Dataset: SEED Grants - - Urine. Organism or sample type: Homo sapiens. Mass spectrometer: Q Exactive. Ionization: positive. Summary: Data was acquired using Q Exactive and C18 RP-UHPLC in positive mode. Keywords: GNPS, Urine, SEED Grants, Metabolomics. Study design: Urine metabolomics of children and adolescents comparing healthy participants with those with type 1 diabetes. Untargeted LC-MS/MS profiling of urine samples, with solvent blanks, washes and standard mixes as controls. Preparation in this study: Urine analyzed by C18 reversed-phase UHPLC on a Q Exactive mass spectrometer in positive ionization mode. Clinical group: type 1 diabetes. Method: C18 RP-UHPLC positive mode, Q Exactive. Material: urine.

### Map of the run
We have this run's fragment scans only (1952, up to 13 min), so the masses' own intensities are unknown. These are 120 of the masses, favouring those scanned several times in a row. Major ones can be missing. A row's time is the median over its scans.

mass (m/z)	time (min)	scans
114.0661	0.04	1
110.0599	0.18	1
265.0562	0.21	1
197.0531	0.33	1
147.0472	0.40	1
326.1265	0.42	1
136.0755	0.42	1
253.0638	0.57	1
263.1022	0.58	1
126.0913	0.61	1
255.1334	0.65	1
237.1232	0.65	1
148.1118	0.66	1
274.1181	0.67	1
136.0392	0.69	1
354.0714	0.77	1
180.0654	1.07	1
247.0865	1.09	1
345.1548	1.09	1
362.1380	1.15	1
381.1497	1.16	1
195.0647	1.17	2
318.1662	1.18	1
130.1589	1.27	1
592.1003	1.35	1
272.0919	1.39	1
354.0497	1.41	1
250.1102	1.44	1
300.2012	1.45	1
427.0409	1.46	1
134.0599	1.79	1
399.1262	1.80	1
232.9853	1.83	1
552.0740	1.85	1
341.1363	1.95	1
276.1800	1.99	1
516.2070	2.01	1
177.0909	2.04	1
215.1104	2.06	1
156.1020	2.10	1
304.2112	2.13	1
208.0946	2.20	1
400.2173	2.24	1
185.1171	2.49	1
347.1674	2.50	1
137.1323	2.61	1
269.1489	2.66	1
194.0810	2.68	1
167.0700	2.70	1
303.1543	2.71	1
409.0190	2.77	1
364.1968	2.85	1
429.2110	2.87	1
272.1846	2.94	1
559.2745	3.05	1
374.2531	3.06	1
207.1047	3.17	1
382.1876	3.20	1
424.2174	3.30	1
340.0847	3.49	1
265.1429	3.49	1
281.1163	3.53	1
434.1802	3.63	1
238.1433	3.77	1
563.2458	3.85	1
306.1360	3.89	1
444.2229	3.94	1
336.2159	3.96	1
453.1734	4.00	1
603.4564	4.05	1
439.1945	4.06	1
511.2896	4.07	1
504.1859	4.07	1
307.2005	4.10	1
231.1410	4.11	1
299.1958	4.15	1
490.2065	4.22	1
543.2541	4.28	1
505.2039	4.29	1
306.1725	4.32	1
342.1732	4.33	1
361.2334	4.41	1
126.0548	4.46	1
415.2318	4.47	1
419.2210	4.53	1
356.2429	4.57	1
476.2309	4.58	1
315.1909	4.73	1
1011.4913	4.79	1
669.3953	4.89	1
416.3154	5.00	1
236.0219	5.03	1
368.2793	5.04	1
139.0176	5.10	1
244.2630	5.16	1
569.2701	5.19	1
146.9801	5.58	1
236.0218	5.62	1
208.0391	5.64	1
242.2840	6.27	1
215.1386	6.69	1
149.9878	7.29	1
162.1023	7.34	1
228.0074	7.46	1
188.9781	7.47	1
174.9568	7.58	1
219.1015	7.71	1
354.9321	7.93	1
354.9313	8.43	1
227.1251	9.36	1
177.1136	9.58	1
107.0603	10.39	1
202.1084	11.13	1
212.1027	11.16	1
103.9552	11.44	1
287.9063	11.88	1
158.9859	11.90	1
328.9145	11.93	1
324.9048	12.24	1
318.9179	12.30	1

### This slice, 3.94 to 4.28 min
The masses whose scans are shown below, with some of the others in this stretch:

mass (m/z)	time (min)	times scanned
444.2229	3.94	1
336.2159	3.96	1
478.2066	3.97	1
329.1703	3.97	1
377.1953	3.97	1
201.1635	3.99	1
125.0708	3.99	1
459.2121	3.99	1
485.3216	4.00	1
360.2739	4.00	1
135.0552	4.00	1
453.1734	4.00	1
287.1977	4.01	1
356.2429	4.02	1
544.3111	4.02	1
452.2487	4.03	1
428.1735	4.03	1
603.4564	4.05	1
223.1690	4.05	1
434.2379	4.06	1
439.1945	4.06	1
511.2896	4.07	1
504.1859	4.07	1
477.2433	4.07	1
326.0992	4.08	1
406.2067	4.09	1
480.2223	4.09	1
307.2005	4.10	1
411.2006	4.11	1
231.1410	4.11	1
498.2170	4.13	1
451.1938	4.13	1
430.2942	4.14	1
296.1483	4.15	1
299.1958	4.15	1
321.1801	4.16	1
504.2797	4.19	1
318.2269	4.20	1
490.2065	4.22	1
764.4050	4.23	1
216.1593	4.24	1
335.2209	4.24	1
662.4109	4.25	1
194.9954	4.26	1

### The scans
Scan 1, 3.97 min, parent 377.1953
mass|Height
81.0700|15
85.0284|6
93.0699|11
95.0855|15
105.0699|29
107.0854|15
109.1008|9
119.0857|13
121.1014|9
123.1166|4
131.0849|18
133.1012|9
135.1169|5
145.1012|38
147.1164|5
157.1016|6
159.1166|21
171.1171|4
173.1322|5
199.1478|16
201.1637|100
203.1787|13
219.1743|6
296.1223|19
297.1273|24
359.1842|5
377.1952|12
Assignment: Ion formula C21H29O6+; adduct and structure open. Confidence 0.99.
Assigned peaks:
  81.0700 = C6H9+
  85.0284 = C4H5O2+
  93.0699 = C7H9+
  95.0855 = C7H11+
  105.0699 = C8H9+
  107.0854 = C8H11+
  109.1008 = C8H13+
  119.0857 = C9H11+
  121.1014 = C9H13+
  123.1166 = C9H15+
  131.0849 = C10H11+
  133.1012 = C10H13+
  135.1169 = C10H15+
  145.1012 = C11H13+
  147.1164 = C11H15+
  157.1016 = C12H13+
  159.1166 = C12H15+
  171.1171 = C13H15+
  173.1322 = C13H17+
  199.1478 = C15H19+
  201.1637 = C15H21+
  203.1787 = C15H23+
  219.1743 = C15H23O+
  359.1842 = C21H27O5+ loss of H2O
  377.1952 = precursor

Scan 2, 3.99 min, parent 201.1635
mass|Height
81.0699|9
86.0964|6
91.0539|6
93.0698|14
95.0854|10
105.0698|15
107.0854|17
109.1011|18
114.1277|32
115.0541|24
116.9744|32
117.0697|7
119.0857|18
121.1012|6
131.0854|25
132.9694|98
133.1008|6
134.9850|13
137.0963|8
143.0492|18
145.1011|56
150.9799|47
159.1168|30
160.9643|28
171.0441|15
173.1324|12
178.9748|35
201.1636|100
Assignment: Ion formula C15H21+; adduct and structure open.

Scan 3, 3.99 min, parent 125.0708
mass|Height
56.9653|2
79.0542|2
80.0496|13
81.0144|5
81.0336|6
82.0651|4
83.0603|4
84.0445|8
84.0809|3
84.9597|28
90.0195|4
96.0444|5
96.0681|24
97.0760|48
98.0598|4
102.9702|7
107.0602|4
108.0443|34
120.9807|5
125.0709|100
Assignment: Likely formula C6H8N2O ([M+H]+, ion C6H9N2O+). Confidence 0.81.
Assigned peaks:
  80.0496 = C5H6N+ loss of CH3NO
  81.0336 = C5H5O+ loss of CH4N2
  82.0651 = C5H8N+ loss of HNCO
  83.0603 = C4H7N2+ loss of C2H2O
  84.0445 = C4H6NO+ loss of C2H3N
  96.0444 = C5H6NO+ loss of CH3N
  97.0760 = C5H9N2+ loss of CO
  98.0598 = C5H8NO+ loss of HCN
  107.0602 = C6H7N2+ loss of H2O
  108.0443 = C6H6NO+ loss of NH3
  125.0709 = precursor

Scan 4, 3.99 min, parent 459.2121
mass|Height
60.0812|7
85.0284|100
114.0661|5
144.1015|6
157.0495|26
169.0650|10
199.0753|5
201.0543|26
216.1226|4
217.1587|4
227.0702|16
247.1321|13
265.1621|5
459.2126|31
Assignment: Best ion formula, uncertain: C24H31N2O7+. Confidence 0.64.
Assigned peaks:
  60.0812 = C3H10N+
  85.0284 = C4H5O2+
  144.1015 = C7H14NO2+
  157.0495 = C7H9O4+
  169.0650 = C12H9O+
  199.0753 = C13H11O2+
  201.0543 = C12H9O3+
  216.1226 = C10H18NO4+
  217.1587 = C15H21O+
  227.0702 = C14H11O3+
  247.1321 = C15H19O3+
  459.2126 = precursor

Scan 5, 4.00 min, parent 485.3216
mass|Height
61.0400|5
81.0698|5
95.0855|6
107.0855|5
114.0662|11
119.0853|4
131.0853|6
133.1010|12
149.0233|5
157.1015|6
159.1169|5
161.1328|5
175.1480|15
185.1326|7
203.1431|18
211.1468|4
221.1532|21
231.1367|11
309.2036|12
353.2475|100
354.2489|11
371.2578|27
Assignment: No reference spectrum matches. No confident formula. Small ions: 159.1169 C12H15+, 157.1015 C12H13+, 133.1010 C10H13+, 131.0853 C10H11+, 114.0662 C4H8N3O+, 95.0855 C7H11+, 81.0698 C6H9+.

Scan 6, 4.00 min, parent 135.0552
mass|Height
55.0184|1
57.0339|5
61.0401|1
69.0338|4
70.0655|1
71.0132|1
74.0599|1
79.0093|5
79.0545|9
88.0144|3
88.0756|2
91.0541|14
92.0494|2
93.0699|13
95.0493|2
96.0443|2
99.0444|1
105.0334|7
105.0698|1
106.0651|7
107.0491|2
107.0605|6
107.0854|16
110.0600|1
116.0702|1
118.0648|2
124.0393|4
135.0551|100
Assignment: Ion formula C7H7N2O+; adduct and structure open.

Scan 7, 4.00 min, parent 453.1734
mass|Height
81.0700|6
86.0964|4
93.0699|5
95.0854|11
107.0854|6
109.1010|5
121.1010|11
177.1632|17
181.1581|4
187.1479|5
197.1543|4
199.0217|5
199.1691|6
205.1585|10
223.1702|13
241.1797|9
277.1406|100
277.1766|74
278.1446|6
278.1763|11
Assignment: Best ion formula, uncertain: C22H29O10+. A better scan would help confirm this. Some main peaks are unassigned, so the spectrum may be mixed.

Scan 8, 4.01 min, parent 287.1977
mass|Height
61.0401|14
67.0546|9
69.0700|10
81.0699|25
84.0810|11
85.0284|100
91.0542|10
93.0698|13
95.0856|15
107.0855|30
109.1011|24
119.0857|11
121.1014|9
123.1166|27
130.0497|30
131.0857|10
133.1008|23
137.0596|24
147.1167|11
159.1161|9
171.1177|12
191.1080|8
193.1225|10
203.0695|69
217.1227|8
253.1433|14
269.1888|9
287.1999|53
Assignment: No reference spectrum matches. No confident formula. Small ions: 147.1167 C11H15+, 133.1008 C10H13+, 130.0497 C5H8NO3+, 123.1166 C9H15+, 121.1014 C9H13+, 119.0857 C9H11+, 109.1011 C8H13+, 107.0855 C8H11+, 95.0856 C7H11+, 93.0698 C7H9+, 91.0542 C7H7+, 85.0284 C4H5O2+, 84.0810 C5H10N+, 81.0699 C6H9+, 69.0700 C5H9+, 67.0546 C5H7+.

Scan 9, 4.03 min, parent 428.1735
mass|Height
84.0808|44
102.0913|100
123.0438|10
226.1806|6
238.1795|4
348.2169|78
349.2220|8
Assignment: Best ion formula, uncertain: C20H30NO7S+. Another ion of the same compound would help confirm this. Confidence 0.60.
Assigned peaks:
  84.0808 = C5H10N+
  102.0913 = C5H12NO+
  123.0438 = C7H7O2+
  226.1806 = C13H24NO2+
  238.1795 = C14H24NO2+
  348.2169 = C20H30NO4+ loss of SO3

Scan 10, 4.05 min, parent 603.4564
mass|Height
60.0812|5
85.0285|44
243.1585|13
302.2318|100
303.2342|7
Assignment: Ion formula C32H63N2O8+; adduct and structure open. Confidence 0.97.
Assigned peaks:
  60.0812 = C3H10N+
  85.0285 = C4H5O2+
  243.1585 = C13H23O4+
  302.2318 = C16H32NO4+

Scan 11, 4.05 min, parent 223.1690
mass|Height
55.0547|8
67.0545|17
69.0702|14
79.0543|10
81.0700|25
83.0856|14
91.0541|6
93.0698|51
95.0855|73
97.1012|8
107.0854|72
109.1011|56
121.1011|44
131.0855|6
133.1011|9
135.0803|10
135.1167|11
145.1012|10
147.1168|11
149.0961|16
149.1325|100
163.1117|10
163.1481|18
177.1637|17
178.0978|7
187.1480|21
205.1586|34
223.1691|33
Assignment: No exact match. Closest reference: Walleminone, C=C1CC(O)C(O)C(C)C(=O)CC2C1CC2(C)C ([M+H-H2O]+ 235.1693), shifted by -12.0000 (-C). Ion formula C14H23O2+. The formula is firmer than the structure.
Assigned peaks:
  55.0547 = C4H7+
  67.0545 = C5H7+
  69.0702 = C5H9+
  79.0543 = C6H7+
  81.0700 = C6H9+
  83.0856 = C6H11+
  91.0541 = C7H7+
  93.0698 = C7H9+
  95.0855 = C7H11+
  97.1012 = C7H13+
  107.0854 = C8H11+
  109.1011 = C8H13+
  121.1011 = C9H13+
  133.1011 = C10H13+ loss of C4H10O2
  135.0803 = C9H11O+ loss of C5H12O
  135.1167 = C10H15+ loss of C4H8O2
  145.1012 = C11H13+
  147.1168 = C11H15+ loss of C3H8O2
  149.0961 = C10H13O+ loss of C4H10O
  149.1325 = C11H17+ loss of C3H6O2
  163.1117 = C11H15O+ loss of C3H8O
  163.1481 = C12H19+ loss of C2H4O2
  177.1637 = C13H21+ loss of CH2O2
  187.1480 = C14H19+ loss of 2 H2O
  205.1586 = C14H21O+ loss of H2O
  223.1691 = precursor

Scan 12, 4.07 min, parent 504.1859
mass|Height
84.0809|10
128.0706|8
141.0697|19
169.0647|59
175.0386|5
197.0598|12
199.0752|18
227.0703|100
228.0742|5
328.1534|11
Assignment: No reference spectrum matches. Formula candidates: C25H30NO10+ 0.83. Under C25H30NO10+: assigned ions: 328.1534 C19H22NO4+, 227.0703 C14H11O3+, 199.0752 C13H11O2+, 197.0598 C13H9O2+, 175.0386 C10H7O3+, 169.0647 C12H9O+, 141.0697 C11H9+. Losses from the precursor: C6H8O6 to 328.1534.

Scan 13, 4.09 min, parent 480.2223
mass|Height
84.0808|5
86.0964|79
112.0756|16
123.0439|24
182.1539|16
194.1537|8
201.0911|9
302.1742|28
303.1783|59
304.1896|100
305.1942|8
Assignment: Likely formula C24H33NO9 ([M+H]+, ion C24H34NO9+). Confidence 0.93.
Assigned peaks:
  84.0808 = C5H10N+
  86.0964 = C5H12N+
  112.0756 = C6H10NO+
  123.0439 = C7H7O2+
  182.1539 = C11H20NO+
  194.1537 = C12H20NO+
  201.0911 = C13H13O2+
  302.1742 = C18H24NO3+
  304.1896 = C18H26NO3+

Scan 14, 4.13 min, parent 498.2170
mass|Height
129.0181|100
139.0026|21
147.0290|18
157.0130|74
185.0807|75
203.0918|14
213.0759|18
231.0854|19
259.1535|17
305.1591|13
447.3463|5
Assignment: Likely formula C20H32O13 ([M+NH4]+, ion C20H36NO13+). Confidence 0.99.
Assigned peaks:
  129.0181 = C5H5O4+
  147.0290 = C5H7O5+
  157.0130 = C6H5O5+
  185.0807 = C9H13O4+
  203.0918 = C9H15O5+
  213.0759 = C10H13O5+
  231.0854 = C10H15O6+
  259.1535 = C13H23O5+
  305.1591 = C14H25O7+

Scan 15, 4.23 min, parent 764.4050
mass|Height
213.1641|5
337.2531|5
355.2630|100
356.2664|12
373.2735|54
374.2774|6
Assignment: Likely formula C36H58O16 ([M+NH4]+, ion C36H62NO16+). Confidence 0.97. Likely class: Steroids and steroid derivatives.
Structure candidates for C36H58O16 [M+NH4]+, most likely first:
  CC(CCC(=O)O)C1CCC2C3C(O)CC4CC(OC5OC(C(=O)O)C(O)C(OC6OC(CO)C(O)C(O)C6O)C5O)CCC4(C)C3CC(O)C12C (in silico), p=0.06
  CC(CCC(=O)O)C1CCC2C3C(O)CC4CC(OC5OC(C(=O)O)C(OC6OC(CO)C(O)C(O)C6O)C(O)C5O)CCC4(C)C3CC(O)C12C (in silico), p=0.05
  something else, p=0.89
Assigned peaks:
  213.1641 = C16H21+
  337.2531 = C24H33O+
  355.2630 = C24H35O2+
  373.2735 = C24H37O3+

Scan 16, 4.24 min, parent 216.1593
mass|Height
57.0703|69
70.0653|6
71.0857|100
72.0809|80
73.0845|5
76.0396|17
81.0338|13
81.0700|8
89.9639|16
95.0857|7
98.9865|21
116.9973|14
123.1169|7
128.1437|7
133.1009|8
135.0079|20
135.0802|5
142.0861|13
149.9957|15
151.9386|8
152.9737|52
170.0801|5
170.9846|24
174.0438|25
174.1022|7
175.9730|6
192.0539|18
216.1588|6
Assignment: Likely formula C11H21NO3 ([M+H]+, ion C11H22NO3+). Confidence 0.80.
Structure candidates for C11H21NO3 [M+H]+, most likely first:
  N-Nonanoylglycine, CCCCCCCCC(=O)NCC(=O)O, p=0.19
  something else, p=0.81
Assigned peaks:
  57.0703 = C4H9+
  70.0653 = C4H8N+
  71.0857 = C5H11+
  72.0809 = C4H10N+
  76.0396 = C2H6NO2+
  81.0338 = C5H5O+
  81.0700 = C6H9+
  95.0857 = C7H11+
  123.1169 = C9H15+ loss of C2H7NO3
  128.1437 = C8H18N+ loss of C3H4O3
  133.1009 = C10H13+
  135.0802 = C9H11O+
  142.0861 = C7H12NO2+ loss of C4H10O
  216.1588 = precursor

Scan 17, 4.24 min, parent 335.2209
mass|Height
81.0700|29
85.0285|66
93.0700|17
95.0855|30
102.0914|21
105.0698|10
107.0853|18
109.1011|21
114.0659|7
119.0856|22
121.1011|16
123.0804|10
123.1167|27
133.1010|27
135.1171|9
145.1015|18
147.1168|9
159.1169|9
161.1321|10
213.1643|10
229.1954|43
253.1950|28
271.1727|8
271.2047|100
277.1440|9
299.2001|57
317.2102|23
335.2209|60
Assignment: Ion formula C20H31O4+; adduct and structure open. Confidence 1.00.
Assigned peaks:
  81.0700 = C6H9+
  85.0285 = C4H5O2+
  93.0700 = C7H9+
  95.0855 = C7H11+
  105.0698 = C8H9+
  107.0853 = C8H11+
  109.1011 = C8H13+
  119.0856 = C9H11+
  121.1011 = C9H13+
  123.0804 = C8H11O+
  123.1167 = C9H15+
  133.1010 = C10H13+
  135.1171 = C10H15+
  145.1015 = C11H13+
  147.1168 = C11H15+
  159.1169 = C12H15+
  161.1321 = C12H17+
  213.1643 = C16H21+
  229.1954 = C17H25+
  253.1950 = C19H25+
  271.2047 = C19H27O+ loss of CH2O2 + H2O
  277.1440 = C16H21O4+ loss of C4H10
  299.2001 = C20H27O2+ loss of 2 H2O
  317.2102 = C20H29O3+ loss of H2O
  335.2209 = precursor

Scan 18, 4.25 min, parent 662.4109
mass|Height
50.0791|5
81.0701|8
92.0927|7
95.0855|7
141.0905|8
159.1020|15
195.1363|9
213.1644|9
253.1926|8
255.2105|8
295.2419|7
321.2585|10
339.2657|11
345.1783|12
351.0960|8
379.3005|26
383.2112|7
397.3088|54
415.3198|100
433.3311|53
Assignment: Likely formula C33H56O12 ([M+NH4]+, ion C33H60NO12+).

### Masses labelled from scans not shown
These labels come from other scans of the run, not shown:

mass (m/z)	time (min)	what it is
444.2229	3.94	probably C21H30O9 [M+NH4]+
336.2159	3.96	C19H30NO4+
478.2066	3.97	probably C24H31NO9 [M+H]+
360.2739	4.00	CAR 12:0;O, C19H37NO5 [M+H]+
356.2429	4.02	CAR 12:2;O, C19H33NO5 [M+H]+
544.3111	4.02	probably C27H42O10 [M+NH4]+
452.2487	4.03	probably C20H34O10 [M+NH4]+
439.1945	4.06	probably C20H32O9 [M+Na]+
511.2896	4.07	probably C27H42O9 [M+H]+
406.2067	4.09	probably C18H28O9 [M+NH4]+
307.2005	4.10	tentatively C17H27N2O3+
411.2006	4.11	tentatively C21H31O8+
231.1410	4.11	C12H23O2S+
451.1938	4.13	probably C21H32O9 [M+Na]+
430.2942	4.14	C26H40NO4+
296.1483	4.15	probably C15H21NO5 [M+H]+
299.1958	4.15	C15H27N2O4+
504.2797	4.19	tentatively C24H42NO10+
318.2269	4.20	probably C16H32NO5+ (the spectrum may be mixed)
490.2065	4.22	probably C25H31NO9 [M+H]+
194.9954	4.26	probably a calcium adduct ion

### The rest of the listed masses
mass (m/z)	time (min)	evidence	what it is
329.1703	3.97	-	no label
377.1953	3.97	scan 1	C21H29O6+
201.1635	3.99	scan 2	probably C15H21+
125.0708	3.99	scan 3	probably C6H8N2O [M+H]+
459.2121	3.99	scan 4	tentatively C24H31N2O7+
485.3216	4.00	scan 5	no label
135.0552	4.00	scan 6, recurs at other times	probably C7H7N2O+ (perhaps background, or a peak's tail)
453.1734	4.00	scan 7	tentatively C22H29O10+ (the spectrum may be mixed)
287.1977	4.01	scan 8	no label
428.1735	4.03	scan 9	tentatively C20H30NO7S+
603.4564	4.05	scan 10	C32H63N2O8+
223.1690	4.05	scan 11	C14H23O2+
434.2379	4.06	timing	probably [M+NH4]+ of the molecule that gives 439.1945 (C20H32O9)
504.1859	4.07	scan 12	no label
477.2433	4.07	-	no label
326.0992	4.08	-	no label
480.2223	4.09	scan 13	probably C24H33NO9 [M+H]+
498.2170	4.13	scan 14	probably C20H32O13 [M+NH4]+
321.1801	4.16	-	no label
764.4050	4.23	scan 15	probably C36H58O16 [M+NH4]+
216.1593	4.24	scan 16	probably C11H21NO3 [M+H]+
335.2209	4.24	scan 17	C20H31O4+
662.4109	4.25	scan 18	probably C33H56O12 [M+NH4]+

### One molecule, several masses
- At 4.06 min, 2 masses probably come from one molecule, C20H32O9: 439.1945 [M+Na]+ and 434.2379 [M+NH4]+.